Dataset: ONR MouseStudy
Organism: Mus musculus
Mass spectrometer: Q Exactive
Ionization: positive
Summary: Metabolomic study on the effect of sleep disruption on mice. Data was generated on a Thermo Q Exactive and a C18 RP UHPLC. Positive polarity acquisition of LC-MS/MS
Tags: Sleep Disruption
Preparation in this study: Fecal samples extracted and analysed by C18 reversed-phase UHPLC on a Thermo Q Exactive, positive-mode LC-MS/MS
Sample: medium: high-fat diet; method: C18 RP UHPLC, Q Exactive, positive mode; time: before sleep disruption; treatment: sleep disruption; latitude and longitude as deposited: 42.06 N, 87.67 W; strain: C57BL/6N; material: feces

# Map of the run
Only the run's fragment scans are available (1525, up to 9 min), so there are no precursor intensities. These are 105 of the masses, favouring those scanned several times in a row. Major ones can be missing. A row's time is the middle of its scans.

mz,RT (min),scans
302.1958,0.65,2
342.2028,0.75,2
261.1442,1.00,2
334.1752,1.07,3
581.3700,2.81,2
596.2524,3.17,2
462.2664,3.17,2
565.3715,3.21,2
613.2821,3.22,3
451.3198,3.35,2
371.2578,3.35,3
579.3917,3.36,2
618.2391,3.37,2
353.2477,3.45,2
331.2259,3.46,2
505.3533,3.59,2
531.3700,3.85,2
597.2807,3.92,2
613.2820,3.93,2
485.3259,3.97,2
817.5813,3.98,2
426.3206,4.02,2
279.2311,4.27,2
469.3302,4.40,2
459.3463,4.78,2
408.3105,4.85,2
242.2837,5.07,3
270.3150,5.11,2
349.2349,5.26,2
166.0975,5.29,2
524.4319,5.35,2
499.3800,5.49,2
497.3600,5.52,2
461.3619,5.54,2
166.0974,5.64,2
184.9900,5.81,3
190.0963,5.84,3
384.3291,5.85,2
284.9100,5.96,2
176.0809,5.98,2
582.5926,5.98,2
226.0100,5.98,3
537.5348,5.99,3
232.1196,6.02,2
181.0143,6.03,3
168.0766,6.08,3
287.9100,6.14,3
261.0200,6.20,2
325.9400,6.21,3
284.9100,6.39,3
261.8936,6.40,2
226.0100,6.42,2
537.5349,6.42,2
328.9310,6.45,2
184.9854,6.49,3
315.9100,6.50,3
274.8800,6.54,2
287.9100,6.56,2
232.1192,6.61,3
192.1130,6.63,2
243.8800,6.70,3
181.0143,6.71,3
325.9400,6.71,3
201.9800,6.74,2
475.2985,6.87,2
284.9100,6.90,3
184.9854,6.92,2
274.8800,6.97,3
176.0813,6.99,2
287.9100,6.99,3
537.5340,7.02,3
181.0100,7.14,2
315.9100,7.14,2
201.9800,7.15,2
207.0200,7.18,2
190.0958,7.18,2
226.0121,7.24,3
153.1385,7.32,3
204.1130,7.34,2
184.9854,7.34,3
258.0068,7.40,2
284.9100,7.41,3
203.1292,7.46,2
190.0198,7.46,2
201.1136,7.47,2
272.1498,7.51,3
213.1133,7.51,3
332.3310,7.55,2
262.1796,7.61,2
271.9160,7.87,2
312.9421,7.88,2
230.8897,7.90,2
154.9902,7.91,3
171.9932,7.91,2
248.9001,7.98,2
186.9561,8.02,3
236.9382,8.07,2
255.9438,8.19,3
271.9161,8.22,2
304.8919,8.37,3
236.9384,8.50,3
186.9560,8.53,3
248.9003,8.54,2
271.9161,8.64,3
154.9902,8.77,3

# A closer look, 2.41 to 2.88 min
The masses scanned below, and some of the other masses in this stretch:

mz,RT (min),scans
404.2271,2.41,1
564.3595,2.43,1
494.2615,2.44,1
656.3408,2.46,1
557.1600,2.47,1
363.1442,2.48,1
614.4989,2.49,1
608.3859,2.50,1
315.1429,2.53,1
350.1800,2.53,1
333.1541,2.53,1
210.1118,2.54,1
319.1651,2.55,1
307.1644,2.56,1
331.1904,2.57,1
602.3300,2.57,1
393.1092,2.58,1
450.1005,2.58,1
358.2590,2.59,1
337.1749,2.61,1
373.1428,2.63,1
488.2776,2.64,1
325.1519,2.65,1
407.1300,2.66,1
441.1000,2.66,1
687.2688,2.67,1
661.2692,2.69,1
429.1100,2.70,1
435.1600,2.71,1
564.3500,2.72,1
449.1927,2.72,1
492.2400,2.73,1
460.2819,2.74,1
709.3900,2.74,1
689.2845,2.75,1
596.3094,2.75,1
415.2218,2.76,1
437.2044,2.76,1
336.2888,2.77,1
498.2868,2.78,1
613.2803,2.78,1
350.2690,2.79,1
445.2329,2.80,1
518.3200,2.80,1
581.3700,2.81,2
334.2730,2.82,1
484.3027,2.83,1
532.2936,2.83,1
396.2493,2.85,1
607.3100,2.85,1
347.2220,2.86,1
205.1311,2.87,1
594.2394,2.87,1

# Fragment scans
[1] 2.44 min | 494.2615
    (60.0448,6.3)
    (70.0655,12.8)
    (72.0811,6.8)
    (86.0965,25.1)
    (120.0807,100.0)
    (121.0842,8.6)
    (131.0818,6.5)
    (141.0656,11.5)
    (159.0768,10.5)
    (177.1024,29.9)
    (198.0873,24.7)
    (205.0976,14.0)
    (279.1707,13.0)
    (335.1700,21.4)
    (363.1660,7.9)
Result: Ion C23H36N5O7+, likely [M+H]+ of C23H35N5O7; structure open. Confidence 0.98. Class: Polypeptides.
Annotated peaks:
60.0448: C2H6NO+
70.0655: C4H8N+
72.0811: C4H10N+
86.0965: C5H12N+
120.0807: C8H10N+
131.0818: C5H11N2O2+
141.0656: C6H9N2O2+
159.0768: C6H11N2O3+
177.1024: C10H13N2O+
198.0873: C8H12N3O3+
205.0976: C11H13N2O2+
279.1707: C15H23N2O3+
335.1700: C16H23N4O4+
363.1660: C17H23N4O5+

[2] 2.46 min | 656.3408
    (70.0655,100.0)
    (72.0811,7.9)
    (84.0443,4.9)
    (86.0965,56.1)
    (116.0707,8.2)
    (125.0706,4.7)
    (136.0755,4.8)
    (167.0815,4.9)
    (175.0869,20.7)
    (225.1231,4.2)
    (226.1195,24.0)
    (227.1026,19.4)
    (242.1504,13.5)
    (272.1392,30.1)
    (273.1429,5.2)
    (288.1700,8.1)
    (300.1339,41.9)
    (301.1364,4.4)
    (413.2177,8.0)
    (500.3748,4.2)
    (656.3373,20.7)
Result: Ion C32H46N7O8+, likely [M+H]+ of C32H45N7O8; structure open. Confidence 0.94. Class: Polypeptides.
Annotated peaks:
70.0655: C4H8N+
72.0811: C4H10N+
84.0443: C4H6NO+
86.0965: C5H12N+
116.0707: C5H10NO2+
125.0706: C6H9N2O+
136.0755: C8H10NO+
167.0815: C8H11N2O2+
175.0869: C10H11N2O+
225.1231: C11H17N2O3+
226.1195: C10H16N3O3+
242.1504: C11H20N3O3+
272.1392: C15H18N3O2+
288.1700: C16H22N3O2+
300.1339: C16H18N3O3+
656.3373: C32H46N7O8+ precursor
Candidates for C32H45N7O8 [M+H]+, with the chance of each:
CC(C)CC(NC(=O)C(Cc1c[nH]c2ccc(O)cc12)NC(=O)C1CCCN1)C(=O)NC(CCC(N)=O)C(=O)N1CCCC1C(=O)O (in silico): 11%
CCC(C)C(NC(=O)C(Cc1c[nH]c2ccc(O)cc12)NC(=O)C1CCCN1)C(=O)NC(CCC(N)=O)C(=O)N1CCCC1C(=O)O (in silico): 3%
other: 86%

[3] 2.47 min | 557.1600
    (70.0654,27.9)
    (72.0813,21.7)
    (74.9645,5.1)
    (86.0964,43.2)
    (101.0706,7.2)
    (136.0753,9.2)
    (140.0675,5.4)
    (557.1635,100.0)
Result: Low-mass fragments fit 101.0706 C4H9N2O+, 86.0964 C5H12N+, 72.0813 C4H10N+, 70.0654 C4H8N+. Possible markers: 86.0964 (leucine or isoleucine immonium), 70.0654 (proline immonium).

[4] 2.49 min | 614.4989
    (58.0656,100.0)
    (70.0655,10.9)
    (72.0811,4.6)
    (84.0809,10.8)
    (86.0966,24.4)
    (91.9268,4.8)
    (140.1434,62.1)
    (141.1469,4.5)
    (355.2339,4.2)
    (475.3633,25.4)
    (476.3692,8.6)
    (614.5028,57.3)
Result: Low-mass fragments fit 140.1434 C9H18N+, 86.0966 C5H12N+, 84.0809 C5H10N+, 70.0655 C4H8N+, 58.0656 C3H8N+. Possible markers: 86.0966 (leucine or isoleucine immonium). Candidate ion formulas, none certain: C35H68NO7+ 0.48.

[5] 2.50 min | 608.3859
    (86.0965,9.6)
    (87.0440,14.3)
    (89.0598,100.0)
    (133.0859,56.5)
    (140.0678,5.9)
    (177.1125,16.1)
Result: Ion formula C26H58NO14+; adduct and structure open. Confidence 0.99. Class: Organooxygen compounds.
Annotated peaks:
87.0440: C4H7O2+
89.0598: C4H9O2+
133.0859: C6H13O3+
177.1125: C8H17O4+

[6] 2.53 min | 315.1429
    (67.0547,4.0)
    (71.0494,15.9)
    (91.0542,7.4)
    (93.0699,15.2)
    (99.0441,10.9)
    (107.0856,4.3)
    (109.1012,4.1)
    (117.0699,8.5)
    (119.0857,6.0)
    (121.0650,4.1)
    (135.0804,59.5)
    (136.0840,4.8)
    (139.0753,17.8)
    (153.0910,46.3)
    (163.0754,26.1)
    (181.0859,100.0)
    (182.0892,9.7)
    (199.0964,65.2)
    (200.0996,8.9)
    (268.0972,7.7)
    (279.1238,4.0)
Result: Ion formula C15H23O7+; adduct and structure open. Another ion of the same compound would help confirm this. Confidence 0.95.
Annotated peaks:
67.0547: C5H7+
71.0494: C4H7O+
91.0542: C7H7+
93.0699: C7H9+
99.0441: C5H7O2+
107.0856: C8H11+
109.1012: C8H13+
117.0699: C9H9+
119.0857: C9H11+
121.0650: C8H9O+
135.0804: C9H11O+
139.0753: C8H11O2+
153.0910: C9H13O2+
163.0754: C10H11O2+
181.0859: C10H13O3+
199.0964: C10H15O4+
279.1238: C15H19O5+ loss of 2 H2O

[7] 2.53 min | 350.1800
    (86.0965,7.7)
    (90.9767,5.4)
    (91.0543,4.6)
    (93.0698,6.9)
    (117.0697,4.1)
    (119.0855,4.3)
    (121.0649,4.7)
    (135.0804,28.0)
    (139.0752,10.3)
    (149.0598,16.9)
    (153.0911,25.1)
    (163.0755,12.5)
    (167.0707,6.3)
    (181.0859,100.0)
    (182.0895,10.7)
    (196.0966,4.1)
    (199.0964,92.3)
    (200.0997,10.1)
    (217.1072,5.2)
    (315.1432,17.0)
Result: Ion C15H28NO8+, likely [M+NH4]+ of C15H24O8; structure open. Confidence 0.98.
Annotated peaks:
91.0543: C7H7+
93.0698: C7H9+
117.0697: C9H9+
119.0855: C9H11+
121.0649: C8H9O+
135.0804: C9H11O+
139.0752: C8H11O2+
149.0598: C9H9O2+
153.0911: C9H13O2+
163.0755: C10H11O2+
167.0707: C9H11O3+
181.0859: C10H13O3+
199.0964: C10H15O4+
217.1072: C10H17O5+
315.1432: C15H23O7+ loss of H2O + NH3

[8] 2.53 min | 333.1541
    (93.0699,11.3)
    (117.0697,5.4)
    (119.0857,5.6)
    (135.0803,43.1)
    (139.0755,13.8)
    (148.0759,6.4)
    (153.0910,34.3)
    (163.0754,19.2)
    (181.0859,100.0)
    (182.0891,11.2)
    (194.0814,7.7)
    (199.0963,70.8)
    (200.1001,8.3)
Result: Comes out with scan 7, and the two masses fit one molecule, C15H24O8, as [M+NH4]+ there and [M+H]+ here. That would make the ion C15H25O8+.
Annotated peaks:
93.0699: C7H9+
117.0697: C9H9+
119.0857: C9H11+
135.0803: C9H11O+
139.0755: C8H11O2+
153.0910: C9H13O2+
163.0754: C10H11O2+
181.0859: C10H13O3+
199.0963: C10H15O4+

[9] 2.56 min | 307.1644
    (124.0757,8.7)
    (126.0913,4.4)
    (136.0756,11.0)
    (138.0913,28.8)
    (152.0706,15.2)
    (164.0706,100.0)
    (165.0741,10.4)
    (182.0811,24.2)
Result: Ion formula C16H23N2O4+; adduct and structure open. Confidence 0.99.
Annotated peaks:
124.0757: C7H10NO+
126.0913: C7H12NO+
136.0756: C8H10NO+
138.0913: C8H12NO+
152.0706: C8H10NO2+
164.0706: C9H10NO2+
182.0811: C9H12NO3+

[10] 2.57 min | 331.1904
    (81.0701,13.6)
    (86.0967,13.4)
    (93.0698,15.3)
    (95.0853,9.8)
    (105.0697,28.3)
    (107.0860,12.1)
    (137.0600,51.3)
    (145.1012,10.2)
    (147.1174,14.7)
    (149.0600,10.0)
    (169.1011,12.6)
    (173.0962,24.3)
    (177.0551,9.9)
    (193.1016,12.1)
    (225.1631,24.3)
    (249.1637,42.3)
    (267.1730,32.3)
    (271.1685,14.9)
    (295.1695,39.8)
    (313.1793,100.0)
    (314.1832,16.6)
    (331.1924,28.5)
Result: Level 4: C20H27O4+.
Annotated peaks:
81.0701: C6H9+
93.0698: C7H9+
95.0853: C7H11+
105.0697: C8H9+
107.0860: C8H11+
137.0600: C8H9O2+
145.1012: C11H13+
147.1174: C11H15+
149.0600: C9H9O2+
169.1011: C13H13+
173.0962: C12H13O+
177.0551: C10H9O3+
225.1631: C17H21+
249.1637: C19H21+
267.1730: C19H23O+ loss of CH2O2 + H2O
271.1685: C18H23O2+ loss of C2H4O2
295.1695: C20H23O2+ loss of 2 H2O
313.1793: C20H25O3+ loss of H2O
331.1924: C20H27O4+ precursor

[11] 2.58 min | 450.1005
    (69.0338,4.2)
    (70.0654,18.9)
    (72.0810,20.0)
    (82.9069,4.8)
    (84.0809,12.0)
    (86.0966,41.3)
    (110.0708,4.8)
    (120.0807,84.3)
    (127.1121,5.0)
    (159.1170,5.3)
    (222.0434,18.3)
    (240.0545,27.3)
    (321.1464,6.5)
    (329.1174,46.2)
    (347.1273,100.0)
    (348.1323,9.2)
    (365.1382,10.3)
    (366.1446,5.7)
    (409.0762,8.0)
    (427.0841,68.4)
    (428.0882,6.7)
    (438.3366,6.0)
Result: Low-mass fragments fit 159.1170 C12H15+, 120.0807 C8H10N+, 86.0966 C5H12N+, 84.0809 C5H10N+, 72.0810 C4H10N+, 70.0654 C4H8N+. Possible markers: 120.0807 (phenylalanine immonium), 86.0966 (leucine or isoleucine immonium), 70.0654 (proline immonium).

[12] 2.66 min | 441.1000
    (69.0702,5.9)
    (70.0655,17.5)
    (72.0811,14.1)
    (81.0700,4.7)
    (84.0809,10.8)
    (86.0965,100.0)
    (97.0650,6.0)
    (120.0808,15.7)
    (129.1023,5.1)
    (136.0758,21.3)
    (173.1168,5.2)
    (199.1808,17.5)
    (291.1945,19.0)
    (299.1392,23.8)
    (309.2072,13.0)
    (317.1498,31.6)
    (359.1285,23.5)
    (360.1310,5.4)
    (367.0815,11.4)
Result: Low-mass fragments fit 120.0808 C8H10N+, 86.0965 C5H12N+, 84.0809 C5H10N+, 72.0811 C4H10N+, 70.0655 C4H8N+, 69.0702 C5H9+. Possible markers: 120.0808 (phenylalanine immonium), 86.0965 (leucine or isoleucine immonium), 70.0655 (proline immonium).

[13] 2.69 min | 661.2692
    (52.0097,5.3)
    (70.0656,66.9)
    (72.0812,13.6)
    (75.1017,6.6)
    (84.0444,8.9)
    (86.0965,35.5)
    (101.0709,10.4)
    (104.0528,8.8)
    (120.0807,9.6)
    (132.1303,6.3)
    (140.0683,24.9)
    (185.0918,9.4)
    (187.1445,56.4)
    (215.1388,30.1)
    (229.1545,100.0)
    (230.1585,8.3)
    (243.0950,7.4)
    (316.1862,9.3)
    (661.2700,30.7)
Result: Low-mass fragments fit 120.0807 C8H10N+, 101.0709 C4H9N2O+, 86.0965 C5H12N+, 84.0444 C4H6NO+, 72.0812 C4H10N+, 70.0656 C4H8N+. Possible markers: 86.0965 (leucine or isoleucine immonium), 70.0656 (proline immonium).

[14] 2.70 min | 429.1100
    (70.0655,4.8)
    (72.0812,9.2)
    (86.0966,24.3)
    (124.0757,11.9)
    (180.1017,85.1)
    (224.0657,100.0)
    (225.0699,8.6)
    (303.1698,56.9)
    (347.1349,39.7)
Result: Low-mass fragments fit 86.0966 C5H12N+, 72.0812 C4H10N+. Possible markers: 86.0966 (leucine or isoleucine immonium).

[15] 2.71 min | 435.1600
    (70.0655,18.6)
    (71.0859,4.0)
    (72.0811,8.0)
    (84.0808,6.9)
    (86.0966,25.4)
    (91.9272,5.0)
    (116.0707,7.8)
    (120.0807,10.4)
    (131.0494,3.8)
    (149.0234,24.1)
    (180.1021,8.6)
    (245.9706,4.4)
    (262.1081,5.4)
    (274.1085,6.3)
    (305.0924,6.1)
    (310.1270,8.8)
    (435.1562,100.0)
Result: Candidate ion formulas, none certain: C17H27N2O11+ 0.56. Top candidate: [M+H]+ of C17H26N2O11. If C17H27N2O11+: assigned product ions: 310.1270 C15H20NO6+, 274.1085 C15H16NO4+, 262.1081 C14H16NO4+, 180.1021 C10H14NO2+, 149.0234 C8H5O3+, 131.0494 C9H7O+, 120.0807 C8H10N+, 116.0707 C5H10NO2+, 86.0966 C5H12N+, 84.0808 C5H10N+, 72.0811 C4H10N+, 71.0859 C5H11+, 70.0655 C4H8N+.

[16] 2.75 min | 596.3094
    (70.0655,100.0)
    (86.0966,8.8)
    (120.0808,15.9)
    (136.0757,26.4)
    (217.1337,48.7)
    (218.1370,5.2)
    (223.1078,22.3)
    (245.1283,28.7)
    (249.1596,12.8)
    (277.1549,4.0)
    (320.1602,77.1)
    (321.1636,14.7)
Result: Ion formula C31H42N5O7+; adduct and structure open. Confidence 0.93. Class: Polypeptides.
Annotated peaks:
70.0655: C4H8N+
86.0966: C5H12N+
120.0808: C8H10N+
136.0757: C8H10NO+
217.1337: C13H17N2O+
223.1078: C11H15N2O3+
245.1283: C14H17N2O2+
249.1596: C14H21N2O2+
277.1549: C15H21N2O3+
320.1602: C16H22N3O4+

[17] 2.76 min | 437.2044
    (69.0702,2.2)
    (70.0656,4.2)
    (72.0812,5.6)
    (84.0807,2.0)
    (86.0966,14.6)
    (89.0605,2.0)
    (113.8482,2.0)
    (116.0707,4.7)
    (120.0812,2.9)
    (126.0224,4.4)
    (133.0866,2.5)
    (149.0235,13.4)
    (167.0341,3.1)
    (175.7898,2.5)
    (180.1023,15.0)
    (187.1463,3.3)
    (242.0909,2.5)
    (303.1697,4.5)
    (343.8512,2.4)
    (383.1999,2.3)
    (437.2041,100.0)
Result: Ion C23H30N2NaO5+, likely [M+Na]+ of C23H30N2O5; structure open. Confidence 0.93. Class: Phenols. Another ion of the same compound would help confirm this.
Annotated peaks:
69.0702: C5H9+
70.0656: C4H8N+
72.0812: C4H10N+
84.0807: C5H10N+
86.0966: C5H12N+
116.0707: C5H10NO2+
120.0812: C8H10N+
149.0235: C8H5O3+
167.0341: C8H7O4+
180.1023: C10H14NO2+
437.2041: C23H30N2NaO5+ precursor

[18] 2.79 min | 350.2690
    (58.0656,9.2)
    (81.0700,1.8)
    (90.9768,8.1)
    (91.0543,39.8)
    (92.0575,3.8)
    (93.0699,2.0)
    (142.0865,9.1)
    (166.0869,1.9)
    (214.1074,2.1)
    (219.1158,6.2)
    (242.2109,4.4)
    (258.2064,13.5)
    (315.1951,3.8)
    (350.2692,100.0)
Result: Ion formula C21H36NO3+; adduct and structure open. Confidence 0.92.
Annotated peaks:
58.0656: C3H8N+
81.0700: C6H9+
91.0543: C7H7+
93.0699: C7H9+
142.0865: C7H12NO2+
166.0869: C9H12NO2+
242.2109: C14H28NO2+
258.2064: C14H28NO3+ loss of C7H8
350.2692: C21H36NO3+ precursor

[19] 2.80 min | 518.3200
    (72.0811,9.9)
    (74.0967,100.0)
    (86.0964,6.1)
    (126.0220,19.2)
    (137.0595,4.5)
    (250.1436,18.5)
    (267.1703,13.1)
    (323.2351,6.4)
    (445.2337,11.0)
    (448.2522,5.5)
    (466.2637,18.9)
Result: Low-mass fragments fit 86.0964 C5H12N+, 74.0967 C4H12N+, 72.0811 C4H10N+.

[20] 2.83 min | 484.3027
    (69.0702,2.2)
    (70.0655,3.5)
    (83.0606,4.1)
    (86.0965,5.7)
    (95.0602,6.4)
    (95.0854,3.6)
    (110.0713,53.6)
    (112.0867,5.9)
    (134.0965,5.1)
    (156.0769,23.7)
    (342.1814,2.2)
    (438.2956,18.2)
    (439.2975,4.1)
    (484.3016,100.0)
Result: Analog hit: a known compound | CCCCCCCCCCCC(=O)NC(Cc1c[nH]cn1)C(=O)O | [M+H]+ | delta +146.0579 | +C6H10O4. Formula C24H41N3O7, [M+H]+. The link is tentative.
Annotated peaks:
83.0606: C4H7N2+
95.0602: C5H7N2+
95.0854: C7H11+
110.0713: C5H8N3+
112.0867: C5H10N3+
156.0769: C6H10N3O2+
438.2956: C23H40N3O5+ loss of CH2O2
484.3016: C24H42N3O7+ precursor

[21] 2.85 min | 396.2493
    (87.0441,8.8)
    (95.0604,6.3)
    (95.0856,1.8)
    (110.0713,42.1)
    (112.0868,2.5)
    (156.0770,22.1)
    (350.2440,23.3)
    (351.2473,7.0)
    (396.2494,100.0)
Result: Ion C20H34N3O5+, likely [M+H]+ of C20H33N3O5; structure open. Confidence 0.96. Class: Carboxylic acids and derivatives.
Annotated peaks:
87.0441: C4H7O2+
95.0604: C5H7N2+
95.0856: C7H11+
110.0713: C5H8N3+
112.0868: C5H10N3+
156.0770: C6H10N3O2+
350.2440: C19H32N3O3+ loss of CH2O2
396.2494: C20H34N3O5+ precursor
Candidates for C20H33N3O5 [M+H]+, with the chance of each:
O=C(O)CCCCCCCCCCCCC(=O)NC(Cc1cnc[nH]1)C(=O)O (in silico): 20%
other: 80%

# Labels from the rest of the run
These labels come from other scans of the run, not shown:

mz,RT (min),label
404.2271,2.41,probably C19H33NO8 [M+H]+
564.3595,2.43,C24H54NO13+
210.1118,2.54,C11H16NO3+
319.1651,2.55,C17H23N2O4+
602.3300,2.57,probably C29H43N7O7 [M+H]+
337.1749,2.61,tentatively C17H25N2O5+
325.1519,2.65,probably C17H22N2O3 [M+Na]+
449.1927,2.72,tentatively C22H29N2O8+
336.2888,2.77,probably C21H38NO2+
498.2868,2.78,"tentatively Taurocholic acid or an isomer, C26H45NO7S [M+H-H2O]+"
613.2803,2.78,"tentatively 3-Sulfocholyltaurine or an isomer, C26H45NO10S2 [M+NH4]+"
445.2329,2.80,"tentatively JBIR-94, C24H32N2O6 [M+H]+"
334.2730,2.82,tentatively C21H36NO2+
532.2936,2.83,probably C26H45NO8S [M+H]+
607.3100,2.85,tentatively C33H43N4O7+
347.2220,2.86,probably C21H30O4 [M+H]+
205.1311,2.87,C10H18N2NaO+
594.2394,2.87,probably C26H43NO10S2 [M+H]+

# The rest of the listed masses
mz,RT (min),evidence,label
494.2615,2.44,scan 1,probably C23H35N5O7 [M+H]+
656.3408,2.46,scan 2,probably C32H45N7O8 [M+H]+
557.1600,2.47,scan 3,unknown
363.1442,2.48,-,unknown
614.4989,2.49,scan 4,unknown
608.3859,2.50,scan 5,C26H58NO14+
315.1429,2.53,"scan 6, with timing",probably [M+H-H2O]+ of the molecule that gives 333.1541 (C15H24O8)
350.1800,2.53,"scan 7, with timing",probably [M+NH4]+ of the molecule that gives 333.1541 (C15H24O8)
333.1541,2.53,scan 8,probably C15H24O8 [M+H]+
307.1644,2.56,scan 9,C16H23N2O4+
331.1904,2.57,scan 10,C20H27O4+
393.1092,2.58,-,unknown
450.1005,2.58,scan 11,unknown
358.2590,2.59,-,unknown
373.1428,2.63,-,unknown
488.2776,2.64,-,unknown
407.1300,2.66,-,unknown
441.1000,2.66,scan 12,unknown
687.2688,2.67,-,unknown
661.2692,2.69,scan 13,unknown
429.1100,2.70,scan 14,unknown
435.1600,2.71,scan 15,unknown
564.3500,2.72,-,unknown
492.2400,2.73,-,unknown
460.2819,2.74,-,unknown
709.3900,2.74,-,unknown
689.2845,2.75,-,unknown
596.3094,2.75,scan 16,C31H42N5O7+
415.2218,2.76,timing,probably [M+H]+ of the molecule that gives 437.2044 (C23H30N2O5)
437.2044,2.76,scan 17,probably C23H30N2O5 [M+Na]+
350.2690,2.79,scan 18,C21H36NO3+
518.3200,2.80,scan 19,unknown
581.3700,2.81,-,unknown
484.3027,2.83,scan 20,probably C24H41N3O7 [M+H]+
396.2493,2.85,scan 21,probably C20H33N3O5 [M+H]+

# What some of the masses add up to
- At 2.53 min, 3 masses probably come from one molecule, C15H24O8: 333.1541 [M+H]+, 350.1800 [M+NH4]+ and 315.1429 [M+H-H2O]+.
- At 2.76 min, 2 masses probably come from one molecule, C23H30N2O5: 437.2044 [M+Na]+ and 415.2218 [M+H]+.